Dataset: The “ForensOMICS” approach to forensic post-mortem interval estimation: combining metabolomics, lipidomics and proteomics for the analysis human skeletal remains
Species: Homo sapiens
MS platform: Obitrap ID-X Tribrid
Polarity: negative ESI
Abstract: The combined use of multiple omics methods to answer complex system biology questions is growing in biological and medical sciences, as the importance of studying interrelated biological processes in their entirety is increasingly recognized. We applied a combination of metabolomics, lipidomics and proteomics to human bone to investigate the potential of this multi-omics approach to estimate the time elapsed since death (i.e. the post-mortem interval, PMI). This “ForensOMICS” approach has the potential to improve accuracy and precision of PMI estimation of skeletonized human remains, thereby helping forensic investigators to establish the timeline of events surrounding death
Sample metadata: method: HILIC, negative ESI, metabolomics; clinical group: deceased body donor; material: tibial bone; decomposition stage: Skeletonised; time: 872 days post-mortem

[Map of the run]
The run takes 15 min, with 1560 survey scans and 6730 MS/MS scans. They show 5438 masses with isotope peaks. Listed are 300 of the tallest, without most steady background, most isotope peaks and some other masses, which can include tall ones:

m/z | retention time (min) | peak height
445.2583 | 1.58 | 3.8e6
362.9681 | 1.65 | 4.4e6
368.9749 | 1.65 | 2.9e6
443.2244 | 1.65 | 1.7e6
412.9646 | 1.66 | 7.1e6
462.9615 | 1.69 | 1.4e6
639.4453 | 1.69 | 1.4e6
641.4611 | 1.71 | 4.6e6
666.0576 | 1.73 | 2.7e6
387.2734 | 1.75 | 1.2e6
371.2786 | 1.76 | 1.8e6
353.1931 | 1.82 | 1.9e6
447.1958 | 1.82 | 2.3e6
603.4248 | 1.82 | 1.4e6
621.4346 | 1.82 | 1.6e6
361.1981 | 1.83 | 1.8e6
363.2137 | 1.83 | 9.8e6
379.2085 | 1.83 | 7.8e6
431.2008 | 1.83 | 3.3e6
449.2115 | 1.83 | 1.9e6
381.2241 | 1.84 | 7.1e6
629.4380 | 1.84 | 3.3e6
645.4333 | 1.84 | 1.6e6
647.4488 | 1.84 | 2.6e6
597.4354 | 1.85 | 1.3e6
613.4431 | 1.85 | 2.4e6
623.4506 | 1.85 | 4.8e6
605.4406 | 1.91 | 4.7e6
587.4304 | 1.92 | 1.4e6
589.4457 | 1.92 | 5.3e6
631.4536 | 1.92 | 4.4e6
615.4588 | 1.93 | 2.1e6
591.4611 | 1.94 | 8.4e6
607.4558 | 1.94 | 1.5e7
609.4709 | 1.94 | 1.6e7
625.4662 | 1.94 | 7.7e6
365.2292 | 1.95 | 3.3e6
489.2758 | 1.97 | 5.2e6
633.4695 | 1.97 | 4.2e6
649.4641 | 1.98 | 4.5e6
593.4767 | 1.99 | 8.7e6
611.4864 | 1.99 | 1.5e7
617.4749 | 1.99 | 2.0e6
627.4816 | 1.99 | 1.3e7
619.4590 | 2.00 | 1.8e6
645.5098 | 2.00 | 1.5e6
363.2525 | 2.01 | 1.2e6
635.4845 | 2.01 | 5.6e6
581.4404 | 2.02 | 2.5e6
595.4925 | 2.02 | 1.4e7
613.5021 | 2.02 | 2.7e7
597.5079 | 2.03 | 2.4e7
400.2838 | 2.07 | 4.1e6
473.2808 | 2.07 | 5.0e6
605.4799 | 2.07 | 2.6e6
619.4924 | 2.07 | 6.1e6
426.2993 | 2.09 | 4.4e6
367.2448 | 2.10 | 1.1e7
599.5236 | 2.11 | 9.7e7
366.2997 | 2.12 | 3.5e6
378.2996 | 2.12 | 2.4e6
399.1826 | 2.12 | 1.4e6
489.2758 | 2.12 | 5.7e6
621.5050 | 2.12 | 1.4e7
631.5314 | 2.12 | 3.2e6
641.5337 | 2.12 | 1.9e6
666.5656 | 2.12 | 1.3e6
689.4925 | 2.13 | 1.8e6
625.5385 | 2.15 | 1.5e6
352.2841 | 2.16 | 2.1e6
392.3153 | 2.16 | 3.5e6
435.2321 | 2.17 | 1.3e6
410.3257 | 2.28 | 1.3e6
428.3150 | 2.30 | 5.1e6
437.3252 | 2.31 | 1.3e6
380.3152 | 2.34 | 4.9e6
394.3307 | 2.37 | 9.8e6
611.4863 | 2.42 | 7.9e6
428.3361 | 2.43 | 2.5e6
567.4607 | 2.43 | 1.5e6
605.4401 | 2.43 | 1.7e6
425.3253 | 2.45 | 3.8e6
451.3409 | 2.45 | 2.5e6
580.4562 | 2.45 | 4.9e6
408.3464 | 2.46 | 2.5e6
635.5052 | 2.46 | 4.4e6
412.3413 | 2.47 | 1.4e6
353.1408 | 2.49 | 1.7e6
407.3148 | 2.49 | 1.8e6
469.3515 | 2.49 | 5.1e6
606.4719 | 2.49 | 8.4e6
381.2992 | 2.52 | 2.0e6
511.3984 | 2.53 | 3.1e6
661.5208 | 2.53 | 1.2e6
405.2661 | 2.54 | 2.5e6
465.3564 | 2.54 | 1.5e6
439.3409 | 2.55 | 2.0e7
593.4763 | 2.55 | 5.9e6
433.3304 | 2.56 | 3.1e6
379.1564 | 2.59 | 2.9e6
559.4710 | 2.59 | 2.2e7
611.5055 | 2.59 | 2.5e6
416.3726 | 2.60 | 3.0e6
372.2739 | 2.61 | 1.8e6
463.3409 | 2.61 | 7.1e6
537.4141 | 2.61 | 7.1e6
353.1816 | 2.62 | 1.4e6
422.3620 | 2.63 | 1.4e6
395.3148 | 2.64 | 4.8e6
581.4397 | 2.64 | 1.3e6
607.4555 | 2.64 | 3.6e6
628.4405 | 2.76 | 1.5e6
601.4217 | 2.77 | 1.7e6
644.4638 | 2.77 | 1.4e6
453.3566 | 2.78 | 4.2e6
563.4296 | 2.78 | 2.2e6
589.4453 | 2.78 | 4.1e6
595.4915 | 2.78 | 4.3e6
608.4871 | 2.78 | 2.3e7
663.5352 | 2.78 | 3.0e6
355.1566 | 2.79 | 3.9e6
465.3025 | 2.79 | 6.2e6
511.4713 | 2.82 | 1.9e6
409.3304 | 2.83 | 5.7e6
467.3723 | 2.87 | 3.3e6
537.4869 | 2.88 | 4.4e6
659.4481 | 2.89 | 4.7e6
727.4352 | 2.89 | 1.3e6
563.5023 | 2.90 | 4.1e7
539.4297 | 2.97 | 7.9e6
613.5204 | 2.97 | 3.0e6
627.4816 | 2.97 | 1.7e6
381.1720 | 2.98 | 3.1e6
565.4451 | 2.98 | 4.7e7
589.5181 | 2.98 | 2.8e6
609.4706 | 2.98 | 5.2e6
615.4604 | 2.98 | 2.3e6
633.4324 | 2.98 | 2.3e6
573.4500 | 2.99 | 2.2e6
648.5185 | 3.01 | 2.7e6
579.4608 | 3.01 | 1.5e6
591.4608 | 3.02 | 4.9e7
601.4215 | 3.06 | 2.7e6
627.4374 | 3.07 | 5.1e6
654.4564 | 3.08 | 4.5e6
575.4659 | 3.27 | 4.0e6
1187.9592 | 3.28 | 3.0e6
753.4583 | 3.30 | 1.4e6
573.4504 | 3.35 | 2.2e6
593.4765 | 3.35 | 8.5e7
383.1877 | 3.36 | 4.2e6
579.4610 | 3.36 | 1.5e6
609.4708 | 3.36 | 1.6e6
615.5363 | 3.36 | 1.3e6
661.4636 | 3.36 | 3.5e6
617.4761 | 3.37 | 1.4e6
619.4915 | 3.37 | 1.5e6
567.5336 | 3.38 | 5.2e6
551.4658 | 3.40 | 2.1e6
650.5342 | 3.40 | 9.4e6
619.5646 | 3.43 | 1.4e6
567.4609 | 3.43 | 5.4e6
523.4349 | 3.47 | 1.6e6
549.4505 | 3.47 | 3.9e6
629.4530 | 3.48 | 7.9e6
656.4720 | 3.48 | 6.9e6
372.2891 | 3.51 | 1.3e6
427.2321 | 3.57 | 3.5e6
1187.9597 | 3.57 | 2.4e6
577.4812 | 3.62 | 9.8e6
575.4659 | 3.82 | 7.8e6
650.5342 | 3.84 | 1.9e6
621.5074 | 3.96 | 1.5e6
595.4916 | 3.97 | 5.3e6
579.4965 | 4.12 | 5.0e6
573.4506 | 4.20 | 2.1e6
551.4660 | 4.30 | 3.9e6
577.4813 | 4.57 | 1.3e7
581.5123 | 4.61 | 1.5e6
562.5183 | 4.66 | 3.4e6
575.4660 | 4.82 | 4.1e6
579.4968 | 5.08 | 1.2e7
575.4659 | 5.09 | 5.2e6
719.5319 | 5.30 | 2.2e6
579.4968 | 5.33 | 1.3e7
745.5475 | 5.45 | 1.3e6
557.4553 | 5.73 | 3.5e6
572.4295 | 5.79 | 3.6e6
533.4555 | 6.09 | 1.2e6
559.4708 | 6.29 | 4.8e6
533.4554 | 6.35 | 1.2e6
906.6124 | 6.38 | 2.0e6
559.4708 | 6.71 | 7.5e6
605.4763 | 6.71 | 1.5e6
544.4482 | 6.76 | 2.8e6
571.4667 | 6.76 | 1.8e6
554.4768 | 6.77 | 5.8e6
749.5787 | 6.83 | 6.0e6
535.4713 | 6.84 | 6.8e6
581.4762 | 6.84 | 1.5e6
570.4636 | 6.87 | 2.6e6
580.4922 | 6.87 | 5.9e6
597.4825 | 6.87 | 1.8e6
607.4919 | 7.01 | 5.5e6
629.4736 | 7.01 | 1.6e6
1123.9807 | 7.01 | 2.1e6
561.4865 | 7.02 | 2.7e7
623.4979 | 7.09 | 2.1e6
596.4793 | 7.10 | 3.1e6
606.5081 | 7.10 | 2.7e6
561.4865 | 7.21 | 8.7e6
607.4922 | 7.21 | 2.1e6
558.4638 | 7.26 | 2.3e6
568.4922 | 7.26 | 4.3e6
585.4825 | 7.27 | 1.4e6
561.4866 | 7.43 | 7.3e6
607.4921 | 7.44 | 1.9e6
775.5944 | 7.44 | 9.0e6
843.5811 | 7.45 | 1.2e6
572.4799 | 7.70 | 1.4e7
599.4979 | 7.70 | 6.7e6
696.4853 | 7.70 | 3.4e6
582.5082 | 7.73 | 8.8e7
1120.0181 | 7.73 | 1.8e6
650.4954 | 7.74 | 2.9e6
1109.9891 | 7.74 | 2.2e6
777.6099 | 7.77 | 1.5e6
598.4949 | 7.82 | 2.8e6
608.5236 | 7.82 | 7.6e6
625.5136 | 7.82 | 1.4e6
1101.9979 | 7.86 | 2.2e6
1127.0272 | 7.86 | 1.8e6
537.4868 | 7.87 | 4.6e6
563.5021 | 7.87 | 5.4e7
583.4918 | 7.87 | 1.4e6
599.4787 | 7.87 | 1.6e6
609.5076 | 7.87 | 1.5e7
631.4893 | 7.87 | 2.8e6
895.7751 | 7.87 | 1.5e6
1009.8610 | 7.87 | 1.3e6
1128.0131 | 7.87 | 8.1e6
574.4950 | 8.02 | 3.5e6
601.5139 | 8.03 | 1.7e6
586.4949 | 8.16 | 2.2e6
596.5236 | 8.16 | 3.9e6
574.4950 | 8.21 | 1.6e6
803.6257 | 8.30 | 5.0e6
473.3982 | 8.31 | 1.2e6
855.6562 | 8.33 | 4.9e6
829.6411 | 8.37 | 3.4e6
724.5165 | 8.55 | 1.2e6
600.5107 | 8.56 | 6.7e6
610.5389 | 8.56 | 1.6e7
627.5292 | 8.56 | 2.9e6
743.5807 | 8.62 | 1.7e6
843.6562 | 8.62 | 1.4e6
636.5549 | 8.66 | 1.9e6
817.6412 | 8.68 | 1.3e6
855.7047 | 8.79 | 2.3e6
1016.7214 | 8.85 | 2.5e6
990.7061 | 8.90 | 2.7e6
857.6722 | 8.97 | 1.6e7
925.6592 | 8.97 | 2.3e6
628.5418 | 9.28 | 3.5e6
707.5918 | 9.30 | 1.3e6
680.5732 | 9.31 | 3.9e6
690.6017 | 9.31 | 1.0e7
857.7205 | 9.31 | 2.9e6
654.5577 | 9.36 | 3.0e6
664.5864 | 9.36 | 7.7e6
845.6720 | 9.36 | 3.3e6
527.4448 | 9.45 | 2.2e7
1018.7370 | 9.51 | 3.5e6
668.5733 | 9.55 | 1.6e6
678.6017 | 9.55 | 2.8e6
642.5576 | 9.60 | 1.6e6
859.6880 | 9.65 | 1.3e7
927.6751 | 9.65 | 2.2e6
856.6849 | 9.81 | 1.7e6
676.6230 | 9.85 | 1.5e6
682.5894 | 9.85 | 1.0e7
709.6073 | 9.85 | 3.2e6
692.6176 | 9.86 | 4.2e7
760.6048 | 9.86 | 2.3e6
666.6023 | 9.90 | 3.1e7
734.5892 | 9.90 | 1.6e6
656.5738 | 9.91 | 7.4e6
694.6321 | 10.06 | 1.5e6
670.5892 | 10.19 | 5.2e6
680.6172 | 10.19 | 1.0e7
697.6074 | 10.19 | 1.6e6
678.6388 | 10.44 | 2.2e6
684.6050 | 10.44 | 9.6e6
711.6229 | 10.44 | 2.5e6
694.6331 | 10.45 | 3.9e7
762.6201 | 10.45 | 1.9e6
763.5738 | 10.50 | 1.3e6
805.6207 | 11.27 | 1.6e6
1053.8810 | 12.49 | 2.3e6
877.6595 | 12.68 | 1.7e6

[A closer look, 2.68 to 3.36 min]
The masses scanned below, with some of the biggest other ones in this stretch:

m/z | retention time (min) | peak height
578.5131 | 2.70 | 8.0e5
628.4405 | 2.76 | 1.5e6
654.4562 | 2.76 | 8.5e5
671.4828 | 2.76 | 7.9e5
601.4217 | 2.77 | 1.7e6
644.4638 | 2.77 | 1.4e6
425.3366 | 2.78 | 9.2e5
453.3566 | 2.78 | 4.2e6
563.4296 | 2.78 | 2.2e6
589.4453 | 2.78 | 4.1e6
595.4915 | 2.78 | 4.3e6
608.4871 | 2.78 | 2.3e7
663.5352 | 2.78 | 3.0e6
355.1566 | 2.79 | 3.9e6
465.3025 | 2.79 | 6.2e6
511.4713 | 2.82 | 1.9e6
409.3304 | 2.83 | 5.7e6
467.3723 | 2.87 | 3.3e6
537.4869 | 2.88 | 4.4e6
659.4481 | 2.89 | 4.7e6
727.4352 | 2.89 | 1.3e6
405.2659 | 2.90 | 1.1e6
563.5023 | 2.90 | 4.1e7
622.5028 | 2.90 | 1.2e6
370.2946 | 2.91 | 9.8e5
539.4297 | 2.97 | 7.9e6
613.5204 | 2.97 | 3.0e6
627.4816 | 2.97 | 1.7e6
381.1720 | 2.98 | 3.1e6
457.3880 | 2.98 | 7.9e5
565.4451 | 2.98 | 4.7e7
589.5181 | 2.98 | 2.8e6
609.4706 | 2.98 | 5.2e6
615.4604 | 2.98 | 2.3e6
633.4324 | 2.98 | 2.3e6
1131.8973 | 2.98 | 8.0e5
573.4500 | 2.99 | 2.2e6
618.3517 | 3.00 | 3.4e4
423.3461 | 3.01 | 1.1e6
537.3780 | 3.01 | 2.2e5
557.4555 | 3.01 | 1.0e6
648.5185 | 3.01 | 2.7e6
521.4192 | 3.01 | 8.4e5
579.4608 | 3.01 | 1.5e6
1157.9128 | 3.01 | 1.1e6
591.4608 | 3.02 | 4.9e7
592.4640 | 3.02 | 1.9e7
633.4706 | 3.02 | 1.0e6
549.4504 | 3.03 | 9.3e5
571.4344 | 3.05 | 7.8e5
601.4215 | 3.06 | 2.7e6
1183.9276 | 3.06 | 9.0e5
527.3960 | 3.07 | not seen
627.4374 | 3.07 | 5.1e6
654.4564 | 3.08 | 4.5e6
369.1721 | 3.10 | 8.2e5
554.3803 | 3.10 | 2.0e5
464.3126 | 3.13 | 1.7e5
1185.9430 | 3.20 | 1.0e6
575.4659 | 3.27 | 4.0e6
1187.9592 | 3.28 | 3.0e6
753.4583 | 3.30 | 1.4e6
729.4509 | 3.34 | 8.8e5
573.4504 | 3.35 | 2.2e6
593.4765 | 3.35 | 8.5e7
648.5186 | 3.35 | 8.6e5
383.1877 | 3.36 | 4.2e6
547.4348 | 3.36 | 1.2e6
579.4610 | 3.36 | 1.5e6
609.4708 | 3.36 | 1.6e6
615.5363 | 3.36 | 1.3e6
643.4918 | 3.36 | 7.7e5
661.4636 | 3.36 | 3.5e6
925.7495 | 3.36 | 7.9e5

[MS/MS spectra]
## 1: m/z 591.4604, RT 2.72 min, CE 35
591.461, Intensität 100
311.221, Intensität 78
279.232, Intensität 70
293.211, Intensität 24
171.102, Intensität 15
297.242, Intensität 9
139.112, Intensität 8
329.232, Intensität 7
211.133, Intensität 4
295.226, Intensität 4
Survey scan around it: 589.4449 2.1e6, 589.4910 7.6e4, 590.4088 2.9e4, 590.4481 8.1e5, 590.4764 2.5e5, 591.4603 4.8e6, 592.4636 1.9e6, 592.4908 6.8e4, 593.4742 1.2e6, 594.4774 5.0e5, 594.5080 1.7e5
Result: The ion is C36H63O6-. Class: Fatty Acyls.
Peak assignments:
  m/z 139.112 C9H15O-
  m/z 171.102 C9H15O3-
  m/z 211.133 C12H19O3-
  m/z 279.232 C18H31O2-
  m/z 293.211 C18H29O3-
  m/z 295.226 C18H31O3-
  m/z 297.242 C18H33O3-
  m/z 311.221 C18H31O4-
  m/z 329.232 C18H33O5-
  m/z 591.461 C36H63O6- (precursor)

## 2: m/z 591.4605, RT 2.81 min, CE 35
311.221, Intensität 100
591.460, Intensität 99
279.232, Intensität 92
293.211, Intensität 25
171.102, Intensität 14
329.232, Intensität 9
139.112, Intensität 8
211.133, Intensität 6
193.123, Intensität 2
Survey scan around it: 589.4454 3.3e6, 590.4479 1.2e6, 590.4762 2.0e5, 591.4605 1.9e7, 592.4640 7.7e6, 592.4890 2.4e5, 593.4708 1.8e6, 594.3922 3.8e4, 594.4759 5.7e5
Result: The ion is C36H63O6-. Class: Fatty Acyls.
Peak assignments:
  m/z 139.112 C9H15O-
  m/z 171.102 C9H15O3-
  m/z 211.133 C12H19O3-
  m/z 279.232 C18H31O2-
  m/z 293.211 C18H29O3-
  m/z 311.221 C18H31O4-
  m/z 329.232 C18H33O5-
  m/z 591.460 C36H63O6- (precursor)

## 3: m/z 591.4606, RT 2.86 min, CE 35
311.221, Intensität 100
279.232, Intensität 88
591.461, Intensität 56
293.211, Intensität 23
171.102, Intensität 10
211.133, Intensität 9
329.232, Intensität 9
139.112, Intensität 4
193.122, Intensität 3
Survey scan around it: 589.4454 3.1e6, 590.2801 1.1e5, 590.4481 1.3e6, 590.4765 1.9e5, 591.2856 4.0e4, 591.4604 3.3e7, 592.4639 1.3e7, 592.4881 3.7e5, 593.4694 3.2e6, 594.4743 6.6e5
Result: The ion is C36H63O6-. Class: Fatty Acyls.
Peak assignments:
  m/z 139.112 C9H15O-
  m/z 171.102 C9H15O3-
  m/z 211.133 C12H19O3-
  m/z 279.232 C18H31O2-
  m/z 293.211 C18H29O3-
  m/z 311.221 C18H31O4-
  m/z 329.232 C18H33O5-
  m/z 591.461 C36H63O6- (precursor)

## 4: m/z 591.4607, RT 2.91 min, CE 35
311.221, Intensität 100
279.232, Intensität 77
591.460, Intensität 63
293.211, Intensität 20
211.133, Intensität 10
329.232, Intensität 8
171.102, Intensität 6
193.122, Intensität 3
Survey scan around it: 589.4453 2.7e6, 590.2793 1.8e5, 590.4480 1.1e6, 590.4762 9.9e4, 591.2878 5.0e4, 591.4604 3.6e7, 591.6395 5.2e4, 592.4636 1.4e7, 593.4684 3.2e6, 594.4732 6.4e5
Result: The ion is C36H63O6-. Class: Fatty Acyls.
Peak assignments:
  m/z 171.102 C9H15O3-
  m/z 211.133 C12H19O3-
  m/z 279.232 C18H31O2-
  m/z 293.211 C18H29O3-
  m/z 311.221 C18H31O4-
  m/z 329.232 C18H33O5-
  m/z 591.460 C36H63O6- (precursor)

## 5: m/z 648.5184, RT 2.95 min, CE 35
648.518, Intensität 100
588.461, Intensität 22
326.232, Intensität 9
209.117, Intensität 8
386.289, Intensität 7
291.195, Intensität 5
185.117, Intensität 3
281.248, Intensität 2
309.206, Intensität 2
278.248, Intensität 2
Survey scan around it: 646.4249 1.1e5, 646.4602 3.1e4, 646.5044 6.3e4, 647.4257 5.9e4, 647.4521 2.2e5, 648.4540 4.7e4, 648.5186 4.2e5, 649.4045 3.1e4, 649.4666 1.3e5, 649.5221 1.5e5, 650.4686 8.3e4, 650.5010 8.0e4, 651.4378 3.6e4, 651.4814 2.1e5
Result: Candidate ion formulas, none certain: C39H70NO6- 0.75. Top candidate: [M-H]- of C39H71NO6. Under C39H70NO6-: fragments: 588.461 C36H62NO5-, 386.289 C21H40NO5-, 326.232 C18H32NO4-, 309.206 C18H29O4-, 291.195 C18H27O3-, 281.248 C18H33O2-, 278.248 C18H32NO-, 209.117 C12H17O3-, 185.117 C10H17O3-. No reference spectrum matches.

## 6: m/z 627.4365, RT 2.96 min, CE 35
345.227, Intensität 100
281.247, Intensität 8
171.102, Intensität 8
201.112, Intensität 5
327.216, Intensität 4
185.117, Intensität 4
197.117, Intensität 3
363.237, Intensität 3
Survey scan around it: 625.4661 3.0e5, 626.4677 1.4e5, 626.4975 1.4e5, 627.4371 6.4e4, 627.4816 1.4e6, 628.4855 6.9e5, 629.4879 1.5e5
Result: This mass peaks at the same time as that of scan 1, and the two masses fit one molecule, C36H64O6, as [M-H]- there and [M+Cl]- here. Tentatively CCCCCCCCC=CCCCCCCC(OC(=O)CCCCCCCC=CCCCCCCCC(=O)O)C(=O)O or a related isomer (C36H64O6, [M+Cl]-). Another ion of the same compound would help confirm this. The spectrum may be mixed.
Peak assignments:
  m/z 171.102 C9H15O3-
  m/z 201.112 C10H17O4-
  m/z 281.247 C18H33O2-
  m/z 327.216 C18H31O5-
  m/z 345.227 C18H33O6-

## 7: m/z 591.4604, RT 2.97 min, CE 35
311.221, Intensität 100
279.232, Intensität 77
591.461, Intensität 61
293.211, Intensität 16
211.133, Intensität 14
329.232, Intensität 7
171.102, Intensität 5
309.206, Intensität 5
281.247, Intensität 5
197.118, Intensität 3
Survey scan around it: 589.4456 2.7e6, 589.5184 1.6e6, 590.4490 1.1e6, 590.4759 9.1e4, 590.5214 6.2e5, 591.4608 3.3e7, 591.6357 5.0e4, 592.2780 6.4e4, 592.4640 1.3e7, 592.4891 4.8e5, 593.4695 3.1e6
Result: The ion is C36H63O6-. Class: Fatty Acyls.
Peak assignments:
  m/z 171.102 C9H15O3-
  m/z 211.133 C12H19O3-
  m/z 279.232 C18H31O2-
  m/z 281.247 C18H33O2-
  m/z 293.211 C18H29O3-
  m/z 309.206 C18H29O4-
  m/z 311.221 C18H31O4-
  m/z 329.232 C18H33O5-
  m/z 591.461 C36H63O6- (precursor)

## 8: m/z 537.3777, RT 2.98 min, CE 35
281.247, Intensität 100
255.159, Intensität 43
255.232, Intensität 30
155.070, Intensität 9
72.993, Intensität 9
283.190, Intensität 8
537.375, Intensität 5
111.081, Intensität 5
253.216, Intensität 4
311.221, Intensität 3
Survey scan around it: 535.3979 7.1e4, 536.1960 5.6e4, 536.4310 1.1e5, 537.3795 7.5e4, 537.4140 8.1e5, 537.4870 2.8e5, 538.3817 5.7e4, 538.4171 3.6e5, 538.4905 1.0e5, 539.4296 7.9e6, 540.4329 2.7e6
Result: Formula: undetermined. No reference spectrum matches. The spectrum may be mixed.

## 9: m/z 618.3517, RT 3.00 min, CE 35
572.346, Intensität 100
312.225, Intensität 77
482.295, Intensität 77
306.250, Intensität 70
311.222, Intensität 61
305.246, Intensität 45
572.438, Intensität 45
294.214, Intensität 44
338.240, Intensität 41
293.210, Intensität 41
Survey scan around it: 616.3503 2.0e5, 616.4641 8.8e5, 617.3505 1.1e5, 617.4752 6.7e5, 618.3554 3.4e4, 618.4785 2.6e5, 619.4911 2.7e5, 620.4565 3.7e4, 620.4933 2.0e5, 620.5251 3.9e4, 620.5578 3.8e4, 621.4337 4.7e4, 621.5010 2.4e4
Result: Ion formula probably C28H58ClNO9P-. Another ion of the same compound would help confirm this. The spectrum may be mixed.
Peak assignments:
  m/z 293.210 C18H29O3-
  m/z 305.246 C20H33O2-
  m/z 311.222 C18H31O4-
  m/z 572.346 C27H56ClNO7P-

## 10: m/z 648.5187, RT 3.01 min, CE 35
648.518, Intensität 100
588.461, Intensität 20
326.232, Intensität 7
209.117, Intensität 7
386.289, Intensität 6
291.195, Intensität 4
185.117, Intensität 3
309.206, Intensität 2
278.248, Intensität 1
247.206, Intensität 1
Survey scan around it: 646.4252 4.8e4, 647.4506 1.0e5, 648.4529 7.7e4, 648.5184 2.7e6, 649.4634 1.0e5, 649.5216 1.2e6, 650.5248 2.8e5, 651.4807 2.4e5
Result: Candidate ion formulas, none certain: C39H70NO6- 0.80. Top candidate: [M-H]- of C39H71NO6. Under C39H70NO6-: fragment formulas: 588.461 C36H62NO5-, 386.289 C21H40NO5-, 326.232 C18H32NO4-, 309.206 C18H29O4-, 291.195 C18H27O3-, 278.248 C18H32NO-, 209.117 C12H17O3-, 185.117 C10H17O3-. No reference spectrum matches.

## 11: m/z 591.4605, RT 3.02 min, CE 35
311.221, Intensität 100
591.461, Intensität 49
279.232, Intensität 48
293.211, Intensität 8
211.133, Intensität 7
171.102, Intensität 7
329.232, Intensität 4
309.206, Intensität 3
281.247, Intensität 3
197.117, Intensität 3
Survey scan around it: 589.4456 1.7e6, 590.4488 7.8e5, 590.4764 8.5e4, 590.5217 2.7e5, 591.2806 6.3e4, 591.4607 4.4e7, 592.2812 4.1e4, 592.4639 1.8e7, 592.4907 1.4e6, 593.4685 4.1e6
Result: The ion is C36H63O6-.
Peak assignments:
  m/z 171.102 C9H15O3-
  m/z 211.133 C12H19O3-
  m/z 279.232 C18H31O2-
  m/z 293.211 C18H29O3-
  m/z 311.221 C18H31O4-
  m/z 329.232 C18H33O5-
  m/z 591.461 C36H63O6- (precursor)

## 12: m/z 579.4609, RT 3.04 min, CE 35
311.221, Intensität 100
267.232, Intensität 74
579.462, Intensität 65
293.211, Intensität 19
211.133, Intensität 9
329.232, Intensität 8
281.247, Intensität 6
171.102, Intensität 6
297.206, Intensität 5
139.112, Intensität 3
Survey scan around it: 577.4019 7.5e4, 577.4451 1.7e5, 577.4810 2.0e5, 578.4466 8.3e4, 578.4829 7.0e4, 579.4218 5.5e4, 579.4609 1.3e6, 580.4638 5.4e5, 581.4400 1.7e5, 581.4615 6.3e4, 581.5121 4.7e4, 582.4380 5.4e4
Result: The ion is C35H63O6-. Class: Fatty Acyls.
Peak assignments:
  m/z 171.102 C9H15O3-
  m/z 211.133 C12H19O3-
  m/z 267.232 C17H31O2-
  m/z 281.247 C18H33O2-
  m/z 293.211 C18H29O3-
  m/z 297.206 C17H29O4-
  m/z 311.221 C18H31O4-
  m/z 329.232 C18H33O5-
  m/z 579.462 C35H63O6- (precursor)

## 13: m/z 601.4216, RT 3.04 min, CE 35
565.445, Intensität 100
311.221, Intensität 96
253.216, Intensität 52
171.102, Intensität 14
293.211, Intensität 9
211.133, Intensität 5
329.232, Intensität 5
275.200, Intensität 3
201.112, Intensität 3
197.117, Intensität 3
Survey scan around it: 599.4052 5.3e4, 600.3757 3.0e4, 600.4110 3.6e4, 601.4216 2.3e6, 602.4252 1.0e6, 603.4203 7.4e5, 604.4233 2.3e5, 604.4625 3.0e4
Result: Ion formula probably C34H62ClO6-.
Peak assignments:
  m/z 171.102 C9H15O3-
  m/z 211.133 C12H19O3-
  m/z 253.216 C16H29O2-
  m/z 293.211 C18H29O3-
  m/z 311.221 C18H31O4-
  m/z 329.232 C18H33O5-
  m/z 565.445 C34H61O6-

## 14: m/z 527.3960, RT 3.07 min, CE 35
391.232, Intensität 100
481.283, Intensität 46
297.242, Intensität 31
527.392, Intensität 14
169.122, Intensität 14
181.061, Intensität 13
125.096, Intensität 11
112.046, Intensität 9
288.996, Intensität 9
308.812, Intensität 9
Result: The ion is C30H55O7-. A better scan would help confirm this. Some main peaks are unassigned, so the spectrum may be mixed.

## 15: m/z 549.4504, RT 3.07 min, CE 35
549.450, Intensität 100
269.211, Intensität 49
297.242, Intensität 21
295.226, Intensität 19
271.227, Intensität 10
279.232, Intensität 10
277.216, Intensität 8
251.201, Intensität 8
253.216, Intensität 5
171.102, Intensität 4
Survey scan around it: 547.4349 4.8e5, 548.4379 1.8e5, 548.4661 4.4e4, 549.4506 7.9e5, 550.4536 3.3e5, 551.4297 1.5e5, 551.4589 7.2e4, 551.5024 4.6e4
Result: Likely formula C34H62O5 ([M-H]-, ion C34H61O5-).
Peak assignments:
  m/z 171.102 C9H15O3-
  m/z 251.201 C16H27O2-
  m/z 253.216 C16H29O2-
  m/z 269.211 C16H29O3-
  m/z 271.227 C16H31O3-
  m/z 277.216 C18H29O2-
  m/z 279.232 C18H31O2-
  m/z 295.226 C18H31O3-
  m/z 297.242 C18H33O3-
  m/z 549.450 C34H61O5- (precursor)

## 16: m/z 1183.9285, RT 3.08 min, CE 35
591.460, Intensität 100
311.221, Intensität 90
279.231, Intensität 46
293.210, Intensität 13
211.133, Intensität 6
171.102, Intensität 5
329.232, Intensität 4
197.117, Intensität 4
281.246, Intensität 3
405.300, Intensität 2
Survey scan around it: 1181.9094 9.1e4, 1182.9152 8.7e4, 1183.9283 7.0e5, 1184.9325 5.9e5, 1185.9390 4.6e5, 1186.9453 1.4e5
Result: Appears at about the same time as scan 6, and together they fit one molecule, C36H64O6, as [M+Cl]- there and [2M-H]- here. The ion is then C72H127O12-.
Peak assignments:
  m/z 171.102 C9H15O3-
  m/z 211.133 C12H19O3-
  m/z 279.231 C18H31O2-
  m/z 293.210 C18H29O3-
  m/z 311.221 C18H31O4-

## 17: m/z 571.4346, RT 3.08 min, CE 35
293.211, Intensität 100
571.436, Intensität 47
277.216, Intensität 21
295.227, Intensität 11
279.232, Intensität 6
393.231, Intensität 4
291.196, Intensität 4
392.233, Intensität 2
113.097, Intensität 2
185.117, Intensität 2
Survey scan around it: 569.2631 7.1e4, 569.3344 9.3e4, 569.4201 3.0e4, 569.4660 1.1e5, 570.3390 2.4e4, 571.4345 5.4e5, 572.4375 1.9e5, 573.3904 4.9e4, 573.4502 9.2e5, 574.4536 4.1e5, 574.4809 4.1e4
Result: Comes out with scan 15, and together they fit one molecule, C34H62O5, as [M-H]- there and [M+Na-2H]- here. The ion is then C34H60NaO5-.

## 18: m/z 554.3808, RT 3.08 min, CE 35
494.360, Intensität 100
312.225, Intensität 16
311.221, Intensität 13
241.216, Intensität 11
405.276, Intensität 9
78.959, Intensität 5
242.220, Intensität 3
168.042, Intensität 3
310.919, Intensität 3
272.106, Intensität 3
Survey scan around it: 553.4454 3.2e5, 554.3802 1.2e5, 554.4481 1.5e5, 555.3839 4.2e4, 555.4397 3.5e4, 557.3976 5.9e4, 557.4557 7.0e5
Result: A weak lead: LPC O-18:0, C26H56NO6P, [M+HCOO]-. A better scan would help confirm this. The spectrum may be mixed.
Peak assignments:
  m/z 78.959 O3P-
  m/z 241.216 C15H29O2-
  m/z 405.276 C21H42O5P-
  m/z 494.360 C25H53NO6P-

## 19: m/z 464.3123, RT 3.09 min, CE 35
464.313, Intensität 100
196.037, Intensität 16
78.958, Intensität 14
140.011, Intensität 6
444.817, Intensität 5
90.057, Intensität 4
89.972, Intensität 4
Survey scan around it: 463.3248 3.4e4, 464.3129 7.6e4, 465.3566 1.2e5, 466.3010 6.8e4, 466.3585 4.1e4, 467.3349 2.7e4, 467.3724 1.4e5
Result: Ion formula probably C23H47NO6P-.
Peak assignments:
  m/z 78.958 O3P-
  m/z 90.057 C3H8NO2-
  m/z 140.011 C2H7NO4P-
  m/z 196.037 C5H11NO5P-
  m/z 464.313 C23H47NO6P- (precursor)

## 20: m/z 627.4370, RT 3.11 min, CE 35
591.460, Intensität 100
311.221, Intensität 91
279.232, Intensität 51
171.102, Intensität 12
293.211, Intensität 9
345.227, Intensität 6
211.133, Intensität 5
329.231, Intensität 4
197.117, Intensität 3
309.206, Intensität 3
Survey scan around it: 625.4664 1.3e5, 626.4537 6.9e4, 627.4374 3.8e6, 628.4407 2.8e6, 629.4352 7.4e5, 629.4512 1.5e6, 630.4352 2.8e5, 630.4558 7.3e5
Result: This mass peaks at the same time as that of scan 1, and the two masses fit one molecule, C36H64O6, as [M-H]- there and [M+Cl]- here. That would make the ion C36H64ClO6-.
Peak assignments:
  m/z 171.102 C9H15O3-
  m/z 211.133 C12H19O3-
  m/z 279.232 C18H31O2-
  m/z 293.211 C18H29O3-
  m/z 311.221 C18H31O4-
  m/z 329.231 C18H33O5-
  m/z 345.227 C18H33O6-
  m/z 591.460 C36H63O6-

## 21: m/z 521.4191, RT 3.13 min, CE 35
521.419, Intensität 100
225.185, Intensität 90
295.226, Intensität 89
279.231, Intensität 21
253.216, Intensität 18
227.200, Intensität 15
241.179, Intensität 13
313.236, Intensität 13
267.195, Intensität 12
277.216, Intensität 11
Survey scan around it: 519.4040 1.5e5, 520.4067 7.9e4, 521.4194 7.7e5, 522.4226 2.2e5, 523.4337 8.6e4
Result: The ion is C32H57O5-.
Peak assignments:
  m/z 225.185 C14H25O2-
  m/z 227.200 C14H27O2-
  m/z 241.179 C14H25O3-
  m/z 253.216 C16H29O2-
  m/z 267.195 C16H27O3-
  m/z 277.216 C18H29O2-
  m/z 279.231 C18H31O2-
  m/z 295.226 C18H31O3-
  m/z 313.236 C18H33O4-
  m/z 521.419 C32H57O5- (precursor)

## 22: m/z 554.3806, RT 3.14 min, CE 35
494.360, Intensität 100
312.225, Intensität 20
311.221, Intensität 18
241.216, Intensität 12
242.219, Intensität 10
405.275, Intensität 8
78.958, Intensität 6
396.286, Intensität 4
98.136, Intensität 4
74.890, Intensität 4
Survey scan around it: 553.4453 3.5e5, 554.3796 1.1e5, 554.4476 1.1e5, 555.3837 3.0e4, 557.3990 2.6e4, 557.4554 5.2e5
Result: A weak lead: LPC O-18:0, C26H56NO6P, [M+HCOO]-. A better scan would help confirm this.
Peak assignments:
  m/z 78.958 O3P-
  m/z 241.216 C15H29O2-
  m/z 396.286 C19H43NO5P-
  m/z 405.275 C21H42O5P-
  m/z 494.360 C25H53NO6P-

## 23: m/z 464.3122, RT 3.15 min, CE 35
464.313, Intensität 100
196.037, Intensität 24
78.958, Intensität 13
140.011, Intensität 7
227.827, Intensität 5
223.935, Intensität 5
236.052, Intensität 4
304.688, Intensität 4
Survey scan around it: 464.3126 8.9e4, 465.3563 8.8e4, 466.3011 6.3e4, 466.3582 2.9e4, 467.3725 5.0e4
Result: Ion formula probably C23H47NO6P-.
Peak assignments:
  m/z 78.958 O3P-
  m/z 140.011 C2H7NO4P-
  m/z 196.037 C5H11NO5P-
  m/z 464.313 C23H47NO6P- (precursor)

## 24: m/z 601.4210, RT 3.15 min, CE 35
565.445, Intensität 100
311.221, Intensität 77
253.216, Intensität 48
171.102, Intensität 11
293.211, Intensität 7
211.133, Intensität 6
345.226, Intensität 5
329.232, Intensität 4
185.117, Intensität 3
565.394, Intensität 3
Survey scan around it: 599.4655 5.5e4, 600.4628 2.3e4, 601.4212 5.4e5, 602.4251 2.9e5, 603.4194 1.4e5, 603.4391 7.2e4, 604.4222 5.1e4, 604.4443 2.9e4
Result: Ion formula probably C34H62ClO6-.
Peak assignments:
  m/z 171.102 C9H15O3-
  m/z 211.133 C12H19O3-
  m/z 253.216 C16H29O2-
  m/z 293.211 C18H29O3-
  m/z 311.221 C18H31O4-
  m/z 329.232 C18H33O5-
  m/z 345.226 C18H33O6-
  m/z 565.445 C34H61O6-

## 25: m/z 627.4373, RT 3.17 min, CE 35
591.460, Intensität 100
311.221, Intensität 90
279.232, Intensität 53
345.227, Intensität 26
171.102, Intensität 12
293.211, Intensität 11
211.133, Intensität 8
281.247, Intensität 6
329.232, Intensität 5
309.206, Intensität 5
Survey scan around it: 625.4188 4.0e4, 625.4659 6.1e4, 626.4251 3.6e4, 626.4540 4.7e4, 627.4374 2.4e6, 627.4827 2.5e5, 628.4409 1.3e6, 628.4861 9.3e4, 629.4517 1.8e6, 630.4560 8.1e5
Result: This mass peaks at the same time as that of scan 1, and together they fit one molecule, C36H64O6, as [M-H]- there and [M+Cl]- here. The ion is then C36H64ClO6-.
Peak assignments:
  m/z 171.102 C9H15O3-
  m/z 211.133 C12H19O3-
  m/z 279.232 C18H31O2-
  m/z 281.247 C18H33O2-
  m/z 293.211 C18H29O3-
  m/z 309.206 C18H29O4-
  m/z 311.221 C18H31O4-
  m/z 329.232 C18H33O5-
  m/z 345.227 C18H33O6-
  m/z 591.460 C36H63O6-

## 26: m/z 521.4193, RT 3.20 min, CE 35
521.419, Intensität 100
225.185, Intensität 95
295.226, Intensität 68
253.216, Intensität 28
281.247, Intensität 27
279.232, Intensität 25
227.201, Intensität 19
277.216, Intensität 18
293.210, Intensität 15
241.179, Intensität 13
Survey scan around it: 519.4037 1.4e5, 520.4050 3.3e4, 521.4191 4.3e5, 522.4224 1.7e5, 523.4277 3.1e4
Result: Likely formula C32H58O5 ([M-H]-, ion C32H57O5-). Class: Fatty Acyls.
Peak assignments:
  m/z 225.185 C14H25O2-
  m/z 227.201 C14H27O2-
  m/z 241.179 C14H25O3-
  m/z 253.216 C16H29O2-
  m/z 277.216 C18H29O2-
  m/z 279.232 C18H31O2-
  m/z 281.247 C18H33O2-
  m/z 293.210 C18H29O3-
  m/z 295.226 C18H31O3-
  m/z 521.419 C32H57O5- (precursor)

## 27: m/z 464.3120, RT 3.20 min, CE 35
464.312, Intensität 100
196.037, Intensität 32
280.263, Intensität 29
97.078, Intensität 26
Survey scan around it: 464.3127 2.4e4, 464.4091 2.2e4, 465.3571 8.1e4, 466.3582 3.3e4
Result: A weak lead: LPE O-18:1, C23H48NO6P, [M-H]-. A better scan would help confirm this.
Peak assignments:
  m/z 196.037 C5H11NO5P-
  m/z 280.263 C18H34NO-
  m/z 464.312 C23H47NO6P- (precursor)

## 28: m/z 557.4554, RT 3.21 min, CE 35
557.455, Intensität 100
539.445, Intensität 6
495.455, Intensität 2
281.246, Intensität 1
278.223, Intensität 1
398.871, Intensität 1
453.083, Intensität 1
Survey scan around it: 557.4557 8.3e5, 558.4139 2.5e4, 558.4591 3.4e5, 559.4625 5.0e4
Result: Likely formula C36H62O4 ([M-H]-, ion C36H61O4-). Class: Fatty Acyls.
Peak assignments:
  m/z 281.246 C18H33O2-
  m/z 495.455 C35H59O-
  m/z 539.445 C36H59O3-
  m/z 557.455 C36H61O4- (precursor)

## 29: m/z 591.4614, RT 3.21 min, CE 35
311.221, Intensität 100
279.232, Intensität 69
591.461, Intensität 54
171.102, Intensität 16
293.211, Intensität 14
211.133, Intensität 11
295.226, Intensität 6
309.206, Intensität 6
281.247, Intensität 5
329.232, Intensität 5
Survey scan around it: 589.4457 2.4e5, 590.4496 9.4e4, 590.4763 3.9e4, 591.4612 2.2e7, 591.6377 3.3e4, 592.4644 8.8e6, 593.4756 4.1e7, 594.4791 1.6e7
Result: The ion is C36H63O6-. Class: Fatty Acyls.
Peak assignments:
  m/z 171.102 C9H15O3-
  m/z 211.133 C12H19O3-
  m/z 279.232 C18H31O2-
  m/z 281.247 C18H33O2-
  m/z 293.211 C18H29O3-
  m/z 295.226 C18H31O3-
  m/z 309.206 C18H29O4-
  m/z 311.221 C18H31O4-
  m/z 329.232 C18H33O5-
  m/z 591.461 C36H63O6- (precursor)

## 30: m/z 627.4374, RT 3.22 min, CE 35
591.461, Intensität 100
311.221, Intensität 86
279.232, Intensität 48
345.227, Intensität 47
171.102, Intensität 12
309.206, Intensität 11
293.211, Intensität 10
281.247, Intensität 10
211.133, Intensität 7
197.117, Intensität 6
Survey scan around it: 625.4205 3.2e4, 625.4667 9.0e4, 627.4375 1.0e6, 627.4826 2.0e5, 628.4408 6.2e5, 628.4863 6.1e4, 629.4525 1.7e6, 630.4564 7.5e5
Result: This mass peaks at the same time as that of scan 1, and together they fit one molecule, C36H64O6, as [M-H]- there and [M+Cl]- here. The ion is then C36H64ClO6-.
Peak assignments:
  m/z 171.102 C9H15O3-
  m/z 197.117 C11H17O3-
  m/z 211.133 C12H19O3-
  m/z 279.232 C18H31O2-
  m/z 281.247 C18H33O2-
  m/z 293.211 C18H29O3-
  m/z 309.206 C18H29O4-
  m/z 311.221 C18H31O4-
  m/z 345.227 C18H33O6-
  m/z 591.461 C36H63O6-

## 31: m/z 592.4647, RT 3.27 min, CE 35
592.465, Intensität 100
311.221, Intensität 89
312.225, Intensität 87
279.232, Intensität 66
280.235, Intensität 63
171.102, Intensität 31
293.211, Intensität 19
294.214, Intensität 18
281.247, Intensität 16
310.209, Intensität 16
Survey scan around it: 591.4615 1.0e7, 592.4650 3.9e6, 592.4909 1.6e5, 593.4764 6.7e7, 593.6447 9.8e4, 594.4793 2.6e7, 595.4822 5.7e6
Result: Ion formula probably C36H63O6-. The selected precursor is its M+1 isotope peak.

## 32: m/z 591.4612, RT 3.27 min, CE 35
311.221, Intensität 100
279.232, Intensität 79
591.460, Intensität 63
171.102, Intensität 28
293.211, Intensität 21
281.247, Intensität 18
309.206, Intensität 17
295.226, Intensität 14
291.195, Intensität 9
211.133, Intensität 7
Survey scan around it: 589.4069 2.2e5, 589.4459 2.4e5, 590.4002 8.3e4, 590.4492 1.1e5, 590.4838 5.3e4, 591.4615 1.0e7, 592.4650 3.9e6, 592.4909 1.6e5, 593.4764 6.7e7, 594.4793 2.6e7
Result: The ion is C36H63O6-. Class: Fatty Acyls.
Peak assignments:
  m/z 171.102 C9H15O3-
  m/z 211.133 C12H19O3-
  m/z 279.232 C18H31O2-
  m/z 281.247 C18H33O2-
  m/z 291.195 C18H27O3-
  m/z 293.211 C18H29O3-
  m/z 295.226 C18H31O3-
  m/z 309.206 C18H29O4-
  m/z 311.221 C18H31O4-
  m/z 591.460 C36H63O6- (precursor)

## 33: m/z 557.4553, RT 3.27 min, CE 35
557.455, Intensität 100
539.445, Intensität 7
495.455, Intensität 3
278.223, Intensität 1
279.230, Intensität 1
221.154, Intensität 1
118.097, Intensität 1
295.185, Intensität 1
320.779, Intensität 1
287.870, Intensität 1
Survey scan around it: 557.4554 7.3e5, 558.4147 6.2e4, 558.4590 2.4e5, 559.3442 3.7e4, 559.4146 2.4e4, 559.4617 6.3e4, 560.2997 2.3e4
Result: The ion is C36H61O4-. Class: Fatty Acyls.
Peak assignments:
  m/z 221.154 C14H21O2-
  m/z 279.230 C18H31O2-
  m/z 495.455 C35H59O-
  m/z 539.445 C36H59O3-
  m/z 557.455 C36H61O4- (precursor)

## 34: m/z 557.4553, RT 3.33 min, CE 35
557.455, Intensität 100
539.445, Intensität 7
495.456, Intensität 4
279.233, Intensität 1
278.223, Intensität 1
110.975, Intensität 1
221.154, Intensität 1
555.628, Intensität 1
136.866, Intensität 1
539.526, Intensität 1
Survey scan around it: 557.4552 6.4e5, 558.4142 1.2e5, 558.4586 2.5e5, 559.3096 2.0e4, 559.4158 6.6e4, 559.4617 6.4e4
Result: Likely formula C36H62O4 ([M-H]-, ion C36H61O4-). Class: Fatty Acyls.
Peak assignments:
  m/z 221.154 C14H21O2-
  m/z 279.233 C18H31O2-
  m/z 495.456 C35H59O-
  m/z 539.445 C36H59O3-
  m/z 557.455 C36H61O4- (precursor)

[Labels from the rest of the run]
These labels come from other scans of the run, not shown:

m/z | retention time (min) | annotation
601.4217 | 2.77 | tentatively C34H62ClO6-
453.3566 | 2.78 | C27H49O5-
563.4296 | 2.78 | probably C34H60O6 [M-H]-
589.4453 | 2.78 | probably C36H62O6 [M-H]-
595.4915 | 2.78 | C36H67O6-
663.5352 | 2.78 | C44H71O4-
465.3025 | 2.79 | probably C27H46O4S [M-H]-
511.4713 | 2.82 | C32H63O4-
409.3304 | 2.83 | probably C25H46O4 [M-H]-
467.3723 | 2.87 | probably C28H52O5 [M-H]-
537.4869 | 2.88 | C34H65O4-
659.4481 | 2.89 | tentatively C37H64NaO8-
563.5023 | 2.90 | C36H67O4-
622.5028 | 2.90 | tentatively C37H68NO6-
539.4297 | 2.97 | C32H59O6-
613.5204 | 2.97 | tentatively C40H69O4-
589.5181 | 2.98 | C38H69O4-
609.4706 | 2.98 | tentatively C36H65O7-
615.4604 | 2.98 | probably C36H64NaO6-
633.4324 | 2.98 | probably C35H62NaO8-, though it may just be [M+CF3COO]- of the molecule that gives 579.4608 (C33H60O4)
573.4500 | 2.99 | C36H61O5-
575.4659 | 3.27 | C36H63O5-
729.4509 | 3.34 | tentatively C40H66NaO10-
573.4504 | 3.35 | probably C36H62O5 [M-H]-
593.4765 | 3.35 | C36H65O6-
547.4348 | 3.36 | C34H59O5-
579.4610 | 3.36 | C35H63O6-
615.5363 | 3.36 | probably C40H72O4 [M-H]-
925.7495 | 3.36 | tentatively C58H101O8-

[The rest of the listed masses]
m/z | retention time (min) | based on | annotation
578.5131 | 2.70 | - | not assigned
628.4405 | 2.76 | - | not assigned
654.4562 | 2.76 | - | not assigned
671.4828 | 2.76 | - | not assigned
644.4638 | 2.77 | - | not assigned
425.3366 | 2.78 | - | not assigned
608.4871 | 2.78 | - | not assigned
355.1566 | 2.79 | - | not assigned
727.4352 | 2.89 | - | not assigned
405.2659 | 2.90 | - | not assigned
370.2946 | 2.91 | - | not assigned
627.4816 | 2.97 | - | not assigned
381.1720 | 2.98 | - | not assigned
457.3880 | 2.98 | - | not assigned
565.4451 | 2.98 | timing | probably [M+HCOO]- of the molecule that gives 579.4608 (C33H60O4)
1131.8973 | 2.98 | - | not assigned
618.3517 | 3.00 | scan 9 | tentatively C28H58ClNO9P- (the spectrum may be mixed)
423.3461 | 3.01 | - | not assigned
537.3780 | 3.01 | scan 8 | not assigned
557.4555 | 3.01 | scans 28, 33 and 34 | probably C36H62O4 [M-H]-
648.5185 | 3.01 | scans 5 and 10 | not assigned
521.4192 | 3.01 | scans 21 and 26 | probably C32H58O5 [M-H]-
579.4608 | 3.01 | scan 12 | C35H63O6-, which with 565.4451 fits [M+CH3COO]- of C33H60O4
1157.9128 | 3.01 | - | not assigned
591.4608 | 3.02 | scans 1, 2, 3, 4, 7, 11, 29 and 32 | C36H63O6-
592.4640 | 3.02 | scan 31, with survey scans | probably an isotope peak of 591.4608
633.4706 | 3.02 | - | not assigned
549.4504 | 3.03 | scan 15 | probably C34H62O5 [M-H]-
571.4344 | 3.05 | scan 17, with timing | probably [M+Na-2H]- of the molecule that gives 549.4504 (C34H62O5)
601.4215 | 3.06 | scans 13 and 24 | tentatively C34H62ClO6-
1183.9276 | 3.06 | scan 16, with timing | probably [2M-H]- of the molecule that gives 627.4374 (C36H64O6)
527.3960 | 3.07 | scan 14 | probably C30H55O7- (the spectrum may be mixed) (not in the survey scan, so doubtful)
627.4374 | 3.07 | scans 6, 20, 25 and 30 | tentatively CCCCCCCCC=CCCCCCCC(OC(=O)CCCCCCCC=CCCCCCCCC(=O)O)C(=O)O or an isomer, C36H64O6 [M+Cl]- (the spectrum may be mixed)
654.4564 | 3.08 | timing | probably [M+NO3]- of the molecule that gives 627.4374 (C36H64O6)
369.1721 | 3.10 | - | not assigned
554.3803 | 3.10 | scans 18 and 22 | tentatively LPC O-18:0, C26H56NO6P [M+HCOO]- (the spectrum may be mixed)
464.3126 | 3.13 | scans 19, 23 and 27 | tentatively LPE O-18:1, C23H48NO6P [M-H]-
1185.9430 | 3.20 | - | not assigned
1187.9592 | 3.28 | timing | probably [2M-H]- of the molecule that gives 593.4765 (C36H66O6)
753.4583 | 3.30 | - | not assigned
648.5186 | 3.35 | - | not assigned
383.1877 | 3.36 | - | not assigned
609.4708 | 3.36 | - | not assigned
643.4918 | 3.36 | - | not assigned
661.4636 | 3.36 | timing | probably [M-H+HCOONa]- of the molecule that gives 593.4765 (C36H66O6)

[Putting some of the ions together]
- At 3.01 min, 2 masses probably come from one molecule, C33H60O4: 579.4608 [M+CH3COO]- and 565.4451 [M+HCOO]-.
- At 3.03 min, 2 masses probably come from one molecule, C34H62O5: 549.4504 [M-H]- and 571.4344 [M+Na-2H]-.
- At 3.07 min, 3 masses probably come from one molecule, tentatively CCCCCCCCC=CCCCCCCC(OC(=O)CCCCCCCC=CCCCCCCCC(=O)O)C(=O)O or an isomer (C36H64O6): 627.4374 [M+Cl]-, 654.4564 [M+NO3]- and 1183.9276 [2M-H]-.
- At 3.35 min, 3 masses probably come from one molecule, C36H66O6: 593.4765 [M-H]-, 661.4636 [M-H+HCOONa]- and 1187.9592 [2M-H]-.